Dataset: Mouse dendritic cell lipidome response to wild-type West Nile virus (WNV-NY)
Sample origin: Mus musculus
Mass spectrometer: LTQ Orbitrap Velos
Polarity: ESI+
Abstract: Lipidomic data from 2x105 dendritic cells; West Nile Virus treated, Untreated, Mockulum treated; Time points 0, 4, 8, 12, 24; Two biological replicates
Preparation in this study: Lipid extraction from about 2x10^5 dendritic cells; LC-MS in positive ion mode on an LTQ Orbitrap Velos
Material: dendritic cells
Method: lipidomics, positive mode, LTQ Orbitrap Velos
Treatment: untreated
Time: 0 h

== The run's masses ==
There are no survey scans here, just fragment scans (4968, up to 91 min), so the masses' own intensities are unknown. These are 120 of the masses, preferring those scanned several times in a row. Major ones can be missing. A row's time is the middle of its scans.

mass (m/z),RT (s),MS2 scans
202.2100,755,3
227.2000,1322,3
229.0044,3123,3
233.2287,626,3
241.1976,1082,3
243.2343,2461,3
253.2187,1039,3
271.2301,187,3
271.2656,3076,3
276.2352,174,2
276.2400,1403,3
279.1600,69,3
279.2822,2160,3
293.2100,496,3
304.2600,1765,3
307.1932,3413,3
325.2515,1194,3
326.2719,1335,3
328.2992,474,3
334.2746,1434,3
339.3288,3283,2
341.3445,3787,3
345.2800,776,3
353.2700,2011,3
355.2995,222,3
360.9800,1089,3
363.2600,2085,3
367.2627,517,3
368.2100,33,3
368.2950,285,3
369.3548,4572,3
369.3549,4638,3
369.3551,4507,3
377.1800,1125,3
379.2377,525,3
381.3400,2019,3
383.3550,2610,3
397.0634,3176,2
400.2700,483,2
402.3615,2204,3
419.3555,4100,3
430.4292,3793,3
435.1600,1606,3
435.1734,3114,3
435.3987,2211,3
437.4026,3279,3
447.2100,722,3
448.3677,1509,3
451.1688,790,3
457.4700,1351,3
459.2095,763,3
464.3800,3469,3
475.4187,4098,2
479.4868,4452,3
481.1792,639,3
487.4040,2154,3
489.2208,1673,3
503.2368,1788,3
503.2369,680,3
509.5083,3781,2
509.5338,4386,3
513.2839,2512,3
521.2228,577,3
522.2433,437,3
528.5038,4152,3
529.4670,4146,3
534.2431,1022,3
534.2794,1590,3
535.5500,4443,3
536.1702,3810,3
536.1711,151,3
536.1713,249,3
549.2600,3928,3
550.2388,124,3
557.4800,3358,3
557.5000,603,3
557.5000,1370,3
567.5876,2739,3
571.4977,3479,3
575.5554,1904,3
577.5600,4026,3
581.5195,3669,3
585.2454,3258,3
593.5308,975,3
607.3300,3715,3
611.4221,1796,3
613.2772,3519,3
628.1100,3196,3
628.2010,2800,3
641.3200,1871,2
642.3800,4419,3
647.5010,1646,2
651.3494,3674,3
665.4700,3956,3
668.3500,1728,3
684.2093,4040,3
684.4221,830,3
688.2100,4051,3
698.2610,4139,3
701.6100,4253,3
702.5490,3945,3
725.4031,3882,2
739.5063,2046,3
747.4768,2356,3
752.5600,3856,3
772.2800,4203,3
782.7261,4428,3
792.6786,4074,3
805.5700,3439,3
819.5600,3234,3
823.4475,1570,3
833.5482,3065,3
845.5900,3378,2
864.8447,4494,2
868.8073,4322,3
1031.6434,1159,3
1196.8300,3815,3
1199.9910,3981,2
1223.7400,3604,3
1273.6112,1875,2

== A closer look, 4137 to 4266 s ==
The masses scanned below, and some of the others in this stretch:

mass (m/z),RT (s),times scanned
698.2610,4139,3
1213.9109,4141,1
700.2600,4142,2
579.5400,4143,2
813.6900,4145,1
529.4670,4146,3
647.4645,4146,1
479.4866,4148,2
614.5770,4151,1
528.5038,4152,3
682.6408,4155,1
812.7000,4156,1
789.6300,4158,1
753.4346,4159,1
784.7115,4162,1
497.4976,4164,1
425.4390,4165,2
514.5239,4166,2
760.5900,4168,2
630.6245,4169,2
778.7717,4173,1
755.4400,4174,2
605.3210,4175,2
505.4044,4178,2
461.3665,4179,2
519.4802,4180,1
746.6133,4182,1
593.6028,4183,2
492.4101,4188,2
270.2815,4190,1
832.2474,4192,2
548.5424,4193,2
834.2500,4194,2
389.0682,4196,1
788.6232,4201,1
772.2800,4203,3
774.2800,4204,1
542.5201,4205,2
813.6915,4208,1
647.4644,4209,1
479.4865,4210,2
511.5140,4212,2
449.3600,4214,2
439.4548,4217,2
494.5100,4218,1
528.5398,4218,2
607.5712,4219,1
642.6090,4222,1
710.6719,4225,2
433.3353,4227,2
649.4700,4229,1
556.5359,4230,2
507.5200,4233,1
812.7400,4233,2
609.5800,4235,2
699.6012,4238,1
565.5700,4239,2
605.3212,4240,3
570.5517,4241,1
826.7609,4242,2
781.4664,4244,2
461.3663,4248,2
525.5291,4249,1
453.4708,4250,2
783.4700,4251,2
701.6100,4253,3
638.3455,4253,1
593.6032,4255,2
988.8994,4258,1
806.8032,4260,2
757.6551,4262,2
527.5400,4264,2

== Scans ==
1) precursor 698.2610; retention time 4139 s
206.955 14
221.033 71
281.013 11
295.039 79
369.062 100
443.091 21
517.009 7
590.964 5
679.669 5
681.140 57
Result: Reads as siloxane background ion. This scan alone may not settle the call. Confidence 0.93.

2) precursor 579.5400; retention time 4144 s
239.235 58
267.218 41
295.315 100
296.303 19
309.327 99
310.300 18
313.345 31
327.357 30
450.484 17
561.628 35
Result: The ion is C37H71O4+. This scan alone may not settle the call.

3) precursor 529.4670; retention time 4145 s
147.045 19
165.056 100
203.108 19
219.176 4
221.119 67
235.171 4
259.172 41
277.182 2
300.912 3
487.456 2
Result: [M+H]+ of C35H60O3; a weak lead is CCCCCCCCCCCCCCCCCCOC(=O)C=Cc1cc(C(C)(C)C)c(O)c(C(C)(C)C)c1 or something close to it. Confidence 0.70. Likely class: Fatty Acyls.
Fragment ions: m/z 147.045 C9H7O2+; m/z 165.056 C9H9O3+; m/z 203.108 C13H15O2+; m/z 221.119 C13H17O3+; m/z 235.171 C15H23O2+; m/z 259.172 C17H23O2+

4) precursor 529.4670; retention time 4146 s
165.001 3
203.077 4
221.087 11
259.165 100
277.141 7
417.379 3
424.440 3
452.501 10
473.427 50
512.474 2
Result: The ion is C35H61O3+. This scan alone may not settle the call. Some main peaks are unassigned, so the spectrum may be mixed.

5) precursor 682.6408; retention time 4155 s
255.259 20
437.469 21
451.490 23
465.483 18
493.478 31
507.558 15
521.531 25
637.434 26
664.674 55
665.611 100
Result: Tentative composition C42H84NO5+.

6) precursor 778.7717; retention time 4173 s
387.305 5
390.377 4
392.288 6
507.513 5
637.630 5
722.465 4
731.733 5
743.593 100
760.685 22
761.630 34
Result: Tentative composition C50H100NO4+. This scan alone may not settle the call. Some main peaks are unassigned, so the spectrum may be mixed.

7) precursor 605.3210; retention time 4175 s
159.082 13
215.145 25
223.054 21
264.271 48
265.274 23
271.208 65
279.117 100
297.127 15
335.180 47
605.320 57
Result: Likely Bis (2,4-di-tert-butylphenyl) pentaerythritol diphosphite, CC(C)(C)c1ccc(OP2OCC3(CO2)COP(Oc2ccc(C(C)(C)C)cc2C(C)(C)C)OC3)c(C(C)(C)C)c1 or a close isomer (C33H50O6P2, [M+H]+). Confidence 0.87. Likely class: Benzene and substituted derivatives.
Possible structures for C33H50O6P2 [M+H]+ (probability): Bis (2,4-di-tert-butylphenyl) pentaerythritol diphosphite, CC(C)(C)c1ccc(OP2OCC3(CO2)COP(Oc2ccc(C(C)(C)C)cc2C(C)(C)C)OC3)c(C(C)(C)C)c1, p=0.37; other, p=0.63
Fragment ions: m/z 159.082 C11H11O+; m/z 215.145 C15H19O+; m/z 223.054 C11H12O3P+; m/z 271.208 C19H27O+; m/z 279.117 C15H20O3P+; m/z 335.180 C19H28O3P+; m/z 605.320 precursor

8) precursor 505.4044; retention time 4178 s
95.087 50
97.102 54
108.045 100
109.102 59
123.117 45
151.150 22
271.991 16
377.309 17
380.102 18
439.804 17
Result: Formula candidates: C30H53N2O4+ 0.66. If right, neutral C30H52N2O4, [M+H]+. Under C30H53N2O4+: assigned product ions: 377.309 C24H41O3+, 151.150 C11H19+, 123.117 C9H15+, 109.102 C8H13+, 108.045 C6H6NO+, 97.102 C7H13+, 95.087 C7H11+. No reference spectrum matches.

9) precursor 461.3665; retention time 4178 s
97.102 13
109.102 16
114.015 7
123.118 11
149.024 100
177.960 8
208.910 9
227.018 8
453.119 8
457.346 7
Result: Tentative composition C29H49O4+. Confidence 0.80. Likely class: Benzene and substituted derivatives. This scan alone may not settle the call.
Possible structures for C29H48O4 [M+H]+ (probability): 2-henicosoxycarbonylbenzoic acid, CCCCCCCCCCCCCCCCCCCCCOC(=O)c1ccccc1C(=O)O, p=0.08; 1-O-decyl 2-O-undecyl benzene-1,2-dicarboxylate, CCCCCCCCCCCOC(=O)c1ccccc1C(=O)OCCCCCCCCCC, p=0.05; other, p=0.87
Fragment ions: m/z 97.102 C7H13+; m/z 109.102 C8H13+; m/z 123.118 C9H15+; m/z 149.024 C8H5O3+

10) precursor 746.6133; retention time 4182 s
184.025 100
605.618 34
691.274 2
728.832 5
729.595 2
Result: Formula candidates: C42H85NO7P+ 0.67. If right, neutral C42H84NO7P, [M+H]+. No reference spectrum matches.

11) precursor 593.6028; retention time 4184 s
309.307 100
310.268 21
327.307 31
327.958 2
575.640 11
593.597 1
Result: The ion is C38H77N2O2+. This scan alone may not settle the call. Some main peaks are unassigned, so the spectrum may be mixed.

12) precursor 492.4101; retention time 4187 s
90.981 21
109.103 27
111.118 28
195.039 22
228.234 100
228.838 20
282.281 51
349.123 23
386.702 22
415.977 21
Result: Low-mass fragments fit 111.118 C8H15+, 109.103 C8H13+. Formula candidates: C30H54NO4+ 0.34. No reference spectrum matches.

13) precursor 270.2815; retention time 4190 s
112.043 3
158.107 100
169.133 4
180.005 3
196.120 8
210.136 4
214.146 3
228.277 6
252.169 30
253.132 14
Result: Tentative composition C17H36NO+. Some main peaks are unassigned, so the spectrum may be mixed.

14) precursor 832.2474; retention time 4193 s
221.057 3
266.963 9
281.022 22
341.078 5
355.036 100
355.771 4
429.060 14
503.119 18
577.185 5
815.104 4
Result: Reads as siloxane background ion. This scan alone may not settle the call. Confidence 0.93.

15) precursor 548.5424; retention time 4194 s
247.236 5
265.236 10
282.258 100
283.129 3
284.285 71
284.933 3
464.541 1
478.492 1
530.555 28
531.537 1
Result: The ion is C36H70NO2+. This scan alone may not settle the call. Confidence 0.97.

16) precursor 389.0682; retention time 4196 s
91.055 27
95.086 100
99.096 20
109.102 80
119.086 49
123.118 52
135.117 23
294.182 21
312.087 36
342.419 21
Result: Low-mass fragments fit 123.118 C9H15+, 119.086 C9H11+, 109.102 C8H13+, 95.086 C7H11+, 91.055 C7H7+. Commonly read as 91.055 (benzyl or tropylium), though other structures fit. No formula scored well. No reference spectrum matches.

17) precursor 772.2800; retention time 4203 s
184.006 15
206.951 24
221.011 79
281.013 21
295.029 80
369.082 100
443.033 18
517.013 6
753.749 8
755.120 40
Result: Reads as siloxane background ion. This scan alone may not settle the call. Confidence 0.93.

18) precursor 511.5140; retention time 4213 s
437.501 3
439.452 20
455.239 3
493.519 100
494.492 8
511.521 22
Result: Tentative composition C33H67O3+. This scan alone may not settle the call. Some main peaks are unassigned, so the spectrum may be mixed.

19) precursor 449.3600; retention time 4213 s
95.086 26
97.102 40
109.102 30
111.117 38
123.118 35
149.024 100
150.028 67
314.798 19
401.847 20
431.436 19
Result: Low-mass fragments fit 123.118 C9H15+, 111.117 C8H15+, 109.102 C8H13+, 97.102 C7H13+, 95.086 C7H11+. No formula scored well. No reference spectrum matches.

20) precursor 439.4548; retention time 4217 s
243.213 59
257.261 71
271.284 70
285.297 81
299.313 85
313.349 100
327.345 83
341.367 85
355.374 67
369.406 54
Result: Tentative composition C29H59O2+. Some main peaks are unassigned, so the spectrum may be mixed.

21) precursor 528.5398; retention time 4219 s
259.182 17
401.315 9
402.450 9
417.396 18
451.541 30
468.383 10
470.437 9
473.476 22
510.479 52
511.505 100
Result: Tentative composition C33H70NO3+.

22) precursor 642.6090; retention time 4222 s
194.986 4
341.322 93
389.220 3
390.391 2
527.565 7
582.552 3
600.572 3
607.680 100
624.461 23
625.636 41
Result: Tentative composition C39H80NO5+. Some main peaks are unassigned, so the spectrum may be mixed.

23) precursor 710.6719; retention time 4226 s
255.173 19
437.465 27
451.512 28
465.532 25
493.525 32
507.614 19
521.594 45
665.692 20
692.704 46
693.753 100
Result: Tentative composition C44H88NO5+.

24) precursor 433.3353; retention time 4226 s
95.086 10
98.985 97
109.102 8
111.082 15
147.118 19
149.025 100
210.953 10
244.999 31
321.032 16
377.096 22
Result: Low-mass fragments fit 147.118 C11H15+, 111.082 C7H11O+, 109.102 C8H13+, 95.086 C7H11+. No formula scored well. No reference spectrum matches.

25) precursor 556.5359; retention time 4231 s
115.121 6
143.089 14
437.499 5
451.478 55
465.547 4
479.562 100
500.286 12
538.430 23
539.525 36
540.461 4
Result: Tentative composition C34H70NO4+. Some main peaks are unassigned, so the spectrum may be mixed.

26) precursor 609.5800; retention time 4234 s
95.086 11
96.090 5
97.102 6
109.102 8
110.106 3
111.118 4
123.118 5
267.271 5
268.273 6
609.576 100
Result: Low-mass fragments fit 123.118 C9H15+, 111.118 C8H15+, 109.102 C8H13+, 97.102 C7H13+, 95.086 C7H11+. No formula scored well. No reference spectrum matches.

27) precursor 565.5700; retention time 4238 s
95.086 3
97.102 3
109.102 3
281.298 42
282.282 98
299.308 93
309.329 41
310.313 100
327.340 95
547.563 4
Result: Likely N-[2-(hexadecanoylamino)ethyl]octadecanamide, CCCCCCCCCCCCCCCCCC(=O)NCCNC(=O)CCCCCCCCCCCCCCC or a close isomer (C36H72N2O2, [M+H]+). Confidence 0.73. Likely class: Fatty Acyls.
Fragment ions: m/z 281.298 C18H37N2+; m/z 282.282 C18H36NO+; m/z 299.308 C18H39N2O+; m/z 309.329 C20H41N2+; m/z 310.313 C20H40NO+; m/z 327.340 C20H43N2O+

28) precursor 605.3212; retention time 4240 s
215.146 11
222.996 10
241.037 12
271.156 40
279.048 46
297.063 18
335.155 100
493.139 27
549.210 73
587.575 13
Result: The ion is C33H51O6P2+. This scan alone may not settle the call.

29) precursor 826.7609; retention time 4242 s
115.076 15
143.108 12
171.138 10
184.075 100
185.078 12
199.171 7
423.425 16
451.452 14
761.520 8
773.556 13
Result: Low-mass fragments fit 143.108 C8H15O2+. No formula scored well. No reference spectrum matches.

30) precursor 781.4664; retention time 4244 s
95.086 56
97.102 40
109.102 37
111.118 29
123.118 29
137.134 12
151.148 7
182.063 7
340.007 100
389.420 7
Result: Low-mass fragments fit 137.134 C10H17+, 123.118 C9H15+, 111.118 C8H15+, 109.102 C8H13+, 97.102 C7H13+, 95.086 C7H11+. No formula scored well. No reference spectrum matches.

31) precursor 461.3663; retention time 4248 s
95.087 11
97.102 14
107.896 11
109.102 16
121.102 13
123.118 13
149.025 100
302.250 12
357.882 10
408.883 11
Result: Tentative composition C29H49O4+. This scan alone may not settle the call. Confidence 0.79.
Possible structures for C29H48O4 [M+H]+ (probability): 1-O-decyl 2-O-undecyl benzene-1,2-dicarboxylate, CCCCCCCCCCCOC(=O)c1ccccc1C(=O)OCCCCCCCCCC, p=0.19; 1-O-decyl 2-O-(9-methyldecyl) benzene-1,2-dicarboxylate, CCCCCCCCCCOC(=O)c1ccccc1C(=O)OCCCCCCCCC(C)C, p=0.06; 2-O-(8-methylnonyl) 1-O-undecyl benzene-1,2-dicarboxylate, CCCCCCCCCCCOC(=O)c1ccccc1C(=O)OCCCCCCCC(C)C, p=0.04; other, p=0.71
Fragment ions: m/z 95.087 C7H11+; m/z 97.102 C7H13+; m/z 109.102 C8H13+; m/z 121.102 C9H13+; m/z 123.118 C9H15+; m/z 149.025 C8H5O3+

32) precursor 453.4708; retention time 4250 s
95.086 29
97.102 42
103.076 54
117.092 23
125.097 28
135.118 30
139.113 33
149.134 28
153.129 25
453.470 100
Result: [M+H]+ of C30H60O2; a weak lead is methyl nonacosanoate, CCCCCCCCCCCCCCCCCCCCCCCCCCCCC(=O)OC or something close to it. Confidence 0.51. Likely class: Fatty Acyls.
Possible structures for C30H60O2 [M+H]+ (probability): methyl nonacosanoate, CCCCCCCCCCCCCCCCCCCCCCCCCCCCC(=O)OC, p=0.37; ethyl octacosanoate, CCCCCCCCCCCCCCCCCCCCCCCCCCCC(=O)OCC, p=0.06; Octyl docosanoate, CCCCCCCCCCCCCCCCCCCCCC(=O)OCCCCCCCC, p=0.04; other, p=0.53
Fragment ions: m/z 95.086 C7H11+; m/z 97.102 C7H13+; m/z 103.076 C5H11O2+; m/z 117.092 C6H13O2+; m/z 125.097 C8H13O+; m/z 135.118 C10H15+; m/z 139.113 C9H15O+; m/z 149.134 C11H17+; m/z 153.129 C10H17O+; m/z 453.470 precursor

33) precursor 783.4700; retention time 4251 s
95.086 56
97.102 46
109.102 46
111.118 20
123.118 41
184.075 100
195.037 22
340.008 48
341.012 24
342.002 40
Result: Low-mass fragments fit 123.118 C9H15+, 111.118 C8H15+, 109.102 C8H13+, 97.102 C7H13+, 95.086 C7H11+. No formula scored well. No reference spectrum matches.

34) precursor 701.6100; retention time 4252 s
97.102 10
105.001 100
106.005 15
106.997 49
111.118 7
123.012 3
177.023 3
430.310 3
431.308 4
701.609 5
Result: Low-mass fragments fit 111.118 C8H15+, 97.102 C7H13+. No formula scored well. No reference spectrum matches.

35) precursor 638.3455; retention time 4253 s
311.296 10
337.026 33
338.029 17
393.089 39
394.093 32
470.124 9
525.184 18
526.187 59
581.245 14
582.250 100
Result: Tentative composition C33H54NO7P2+. This ion alone may not settle the call. Some main peaks are unassigned, so the spectrum may be mixed.

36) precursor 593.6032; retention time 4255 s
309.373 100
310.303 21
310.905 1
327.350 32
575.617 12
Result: Tentative composition C38H77N2O2+. Some main peaks are unassigned, so the spectrum may be mixed.

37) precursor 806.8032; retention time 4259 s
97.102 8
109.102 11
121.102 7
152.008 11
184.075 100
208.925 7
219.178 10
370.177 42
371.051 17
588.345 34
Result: Low-mass fragments fit 121.102 C9H13+, 109.102 C8H13+, 97.102 C7H13+. No formula scored well. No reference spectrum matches.

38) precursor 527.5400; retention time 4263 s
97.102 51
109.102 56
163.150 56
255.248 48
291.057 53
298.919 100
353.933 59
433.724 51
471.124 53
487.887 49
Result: Reads as inorganic or metal-containing ion. Confidence 0.65.

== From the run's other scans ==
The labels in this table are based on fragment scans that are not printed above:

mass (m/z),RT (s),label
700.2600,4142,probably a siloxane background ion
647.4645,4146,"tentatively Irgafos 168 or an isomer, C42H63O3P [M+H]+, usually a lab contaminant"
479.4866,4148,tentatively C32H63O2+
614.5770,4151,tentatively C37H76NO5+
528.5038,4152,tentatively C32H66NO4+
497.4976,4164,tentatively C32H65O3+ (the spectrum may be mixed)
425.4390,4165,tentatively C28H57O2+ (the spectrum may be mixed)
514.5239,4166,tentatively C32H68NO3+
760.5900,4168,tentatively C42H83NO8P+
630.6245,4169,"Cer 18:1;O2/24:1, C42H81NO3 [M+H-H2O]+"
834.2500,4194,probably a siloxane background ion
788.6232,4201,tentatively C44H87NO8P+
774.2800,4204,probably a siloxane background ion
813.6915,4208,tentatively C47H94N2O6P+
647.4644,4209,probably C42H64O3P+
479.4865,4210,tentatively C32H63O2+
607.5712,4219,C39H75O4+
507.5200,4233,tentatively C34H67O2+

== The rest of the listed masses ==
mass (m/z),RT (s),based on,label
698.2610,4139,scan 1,probably a siloxane background ion
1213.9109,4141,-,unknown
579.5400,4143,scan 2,probably C37H71O4+
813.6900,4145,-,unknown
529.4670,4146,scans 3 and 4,"tentatively CCCCCCCCCCCCCCCCCCOC(=O)C=Cc1cc(C(C)(C)C)c(O)c(C(C)(C)C)c1 or an isomer, C35H60O3 [M+H]+, usually a lab contaminant"
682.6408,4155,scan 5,tentatively C42H84NO5+
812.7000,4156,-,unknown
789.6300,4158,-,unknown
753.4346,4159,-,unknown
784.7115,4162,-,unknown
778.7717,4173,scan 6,tentatively C50H100NO4+ (the spectrum may be mixed)
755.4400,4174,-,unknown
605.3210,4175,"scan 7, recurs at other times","likely Bis (2,4-di-tert-butylphenyl) pentaerythritol diphosphite or an isomer, C33H50O6P2 [M+H]+, usually a lab contaminant (perhaps background, or a peak's tail)"
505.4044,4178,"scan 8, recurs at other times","unknown (perhaps background, or a peak's tail)"
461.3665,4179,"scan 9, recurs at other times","tentatively C29H49O4+ (perhaps background, or a peak's tail)"
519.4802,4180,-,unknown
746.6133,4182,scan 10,unknown
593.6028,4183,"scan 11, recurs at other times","probably C38H77N2O2+ (the spectrum may be mixed) (perhaps background, or a peak's tail)"
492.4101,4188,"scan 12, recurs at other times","unknown (perhaps background, or a peak's tail)"
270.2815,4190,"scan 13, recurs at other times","tentatively C17H36NO+ (the spectrum may be mixed) (perhaps background, or a peak's tail)"
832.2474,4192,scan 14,probably a siloxane background ion
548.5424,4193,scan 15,probably C36H70NO2+
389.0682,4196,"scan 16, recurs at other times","unknown (perhaps background, or a peak's tail)"
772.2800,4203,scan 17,probably a siloxane background ion
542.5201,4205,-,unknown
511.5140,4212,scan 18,tentatively C33H67O3+ (the spectrum may be mixed)
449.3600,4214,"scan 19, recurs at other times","unknown (perhaps background, or a peak's tail)"
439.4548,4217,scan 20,tentatively C29H59O2+ (the spectrum may be mixed)
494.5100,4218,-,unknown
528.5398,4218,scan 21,tentatively C33H70NO3+
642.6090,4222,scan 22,tentatively C39H80NO5+ (the spectrum may be mixed)
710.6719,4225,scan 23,tentatively C44H88NO5+
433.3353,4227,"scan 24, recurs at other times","unknown (perhaps background, or a peak's tail)"
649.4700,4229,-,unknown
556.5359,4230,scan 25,tentatively C34H70NO4+ (the spectrum may be mixed)
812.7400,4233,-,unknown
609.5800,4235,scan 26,unknown
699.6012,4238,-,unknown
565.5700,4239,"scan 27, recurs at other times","likely N-[2-(hexadecanoylamino)ethyl]octadecanamide or an isomer, C36H72N2O2 [M+H]+, usually a lab contaminant (perhaps background, or a peak's tail)"
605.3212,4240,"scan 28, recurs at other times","probably C33H51O6P2+ (perhaps background, or a peak's tail)"
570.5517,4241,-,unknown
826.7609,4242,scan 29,unknown
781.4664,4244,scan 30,unknown
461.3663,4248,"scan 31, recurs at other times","tentatively C29H49O4+ (perhaps background, or a peak's tail)"
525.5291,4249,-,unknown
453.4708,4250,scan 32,"tentatively methyl nonacosanoate or an isomer, C30H60O2 [M+H]+"
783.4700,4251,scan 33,unknown
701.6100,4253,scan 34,unknown
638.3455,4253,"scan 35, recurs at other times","tentatively C33H54NO7P2+ (the spectrum may be mixed) (perhaps background, or a peak's tail)"
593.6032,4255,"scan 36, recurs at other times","tentatively C38H77N2O2+ (the spectrum may be mixed) (perhaps background, or a peak's tail)"
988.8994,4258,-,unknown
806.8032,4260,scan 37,unknown
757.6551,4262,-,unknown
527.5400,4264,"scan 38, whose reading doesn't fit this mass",unknown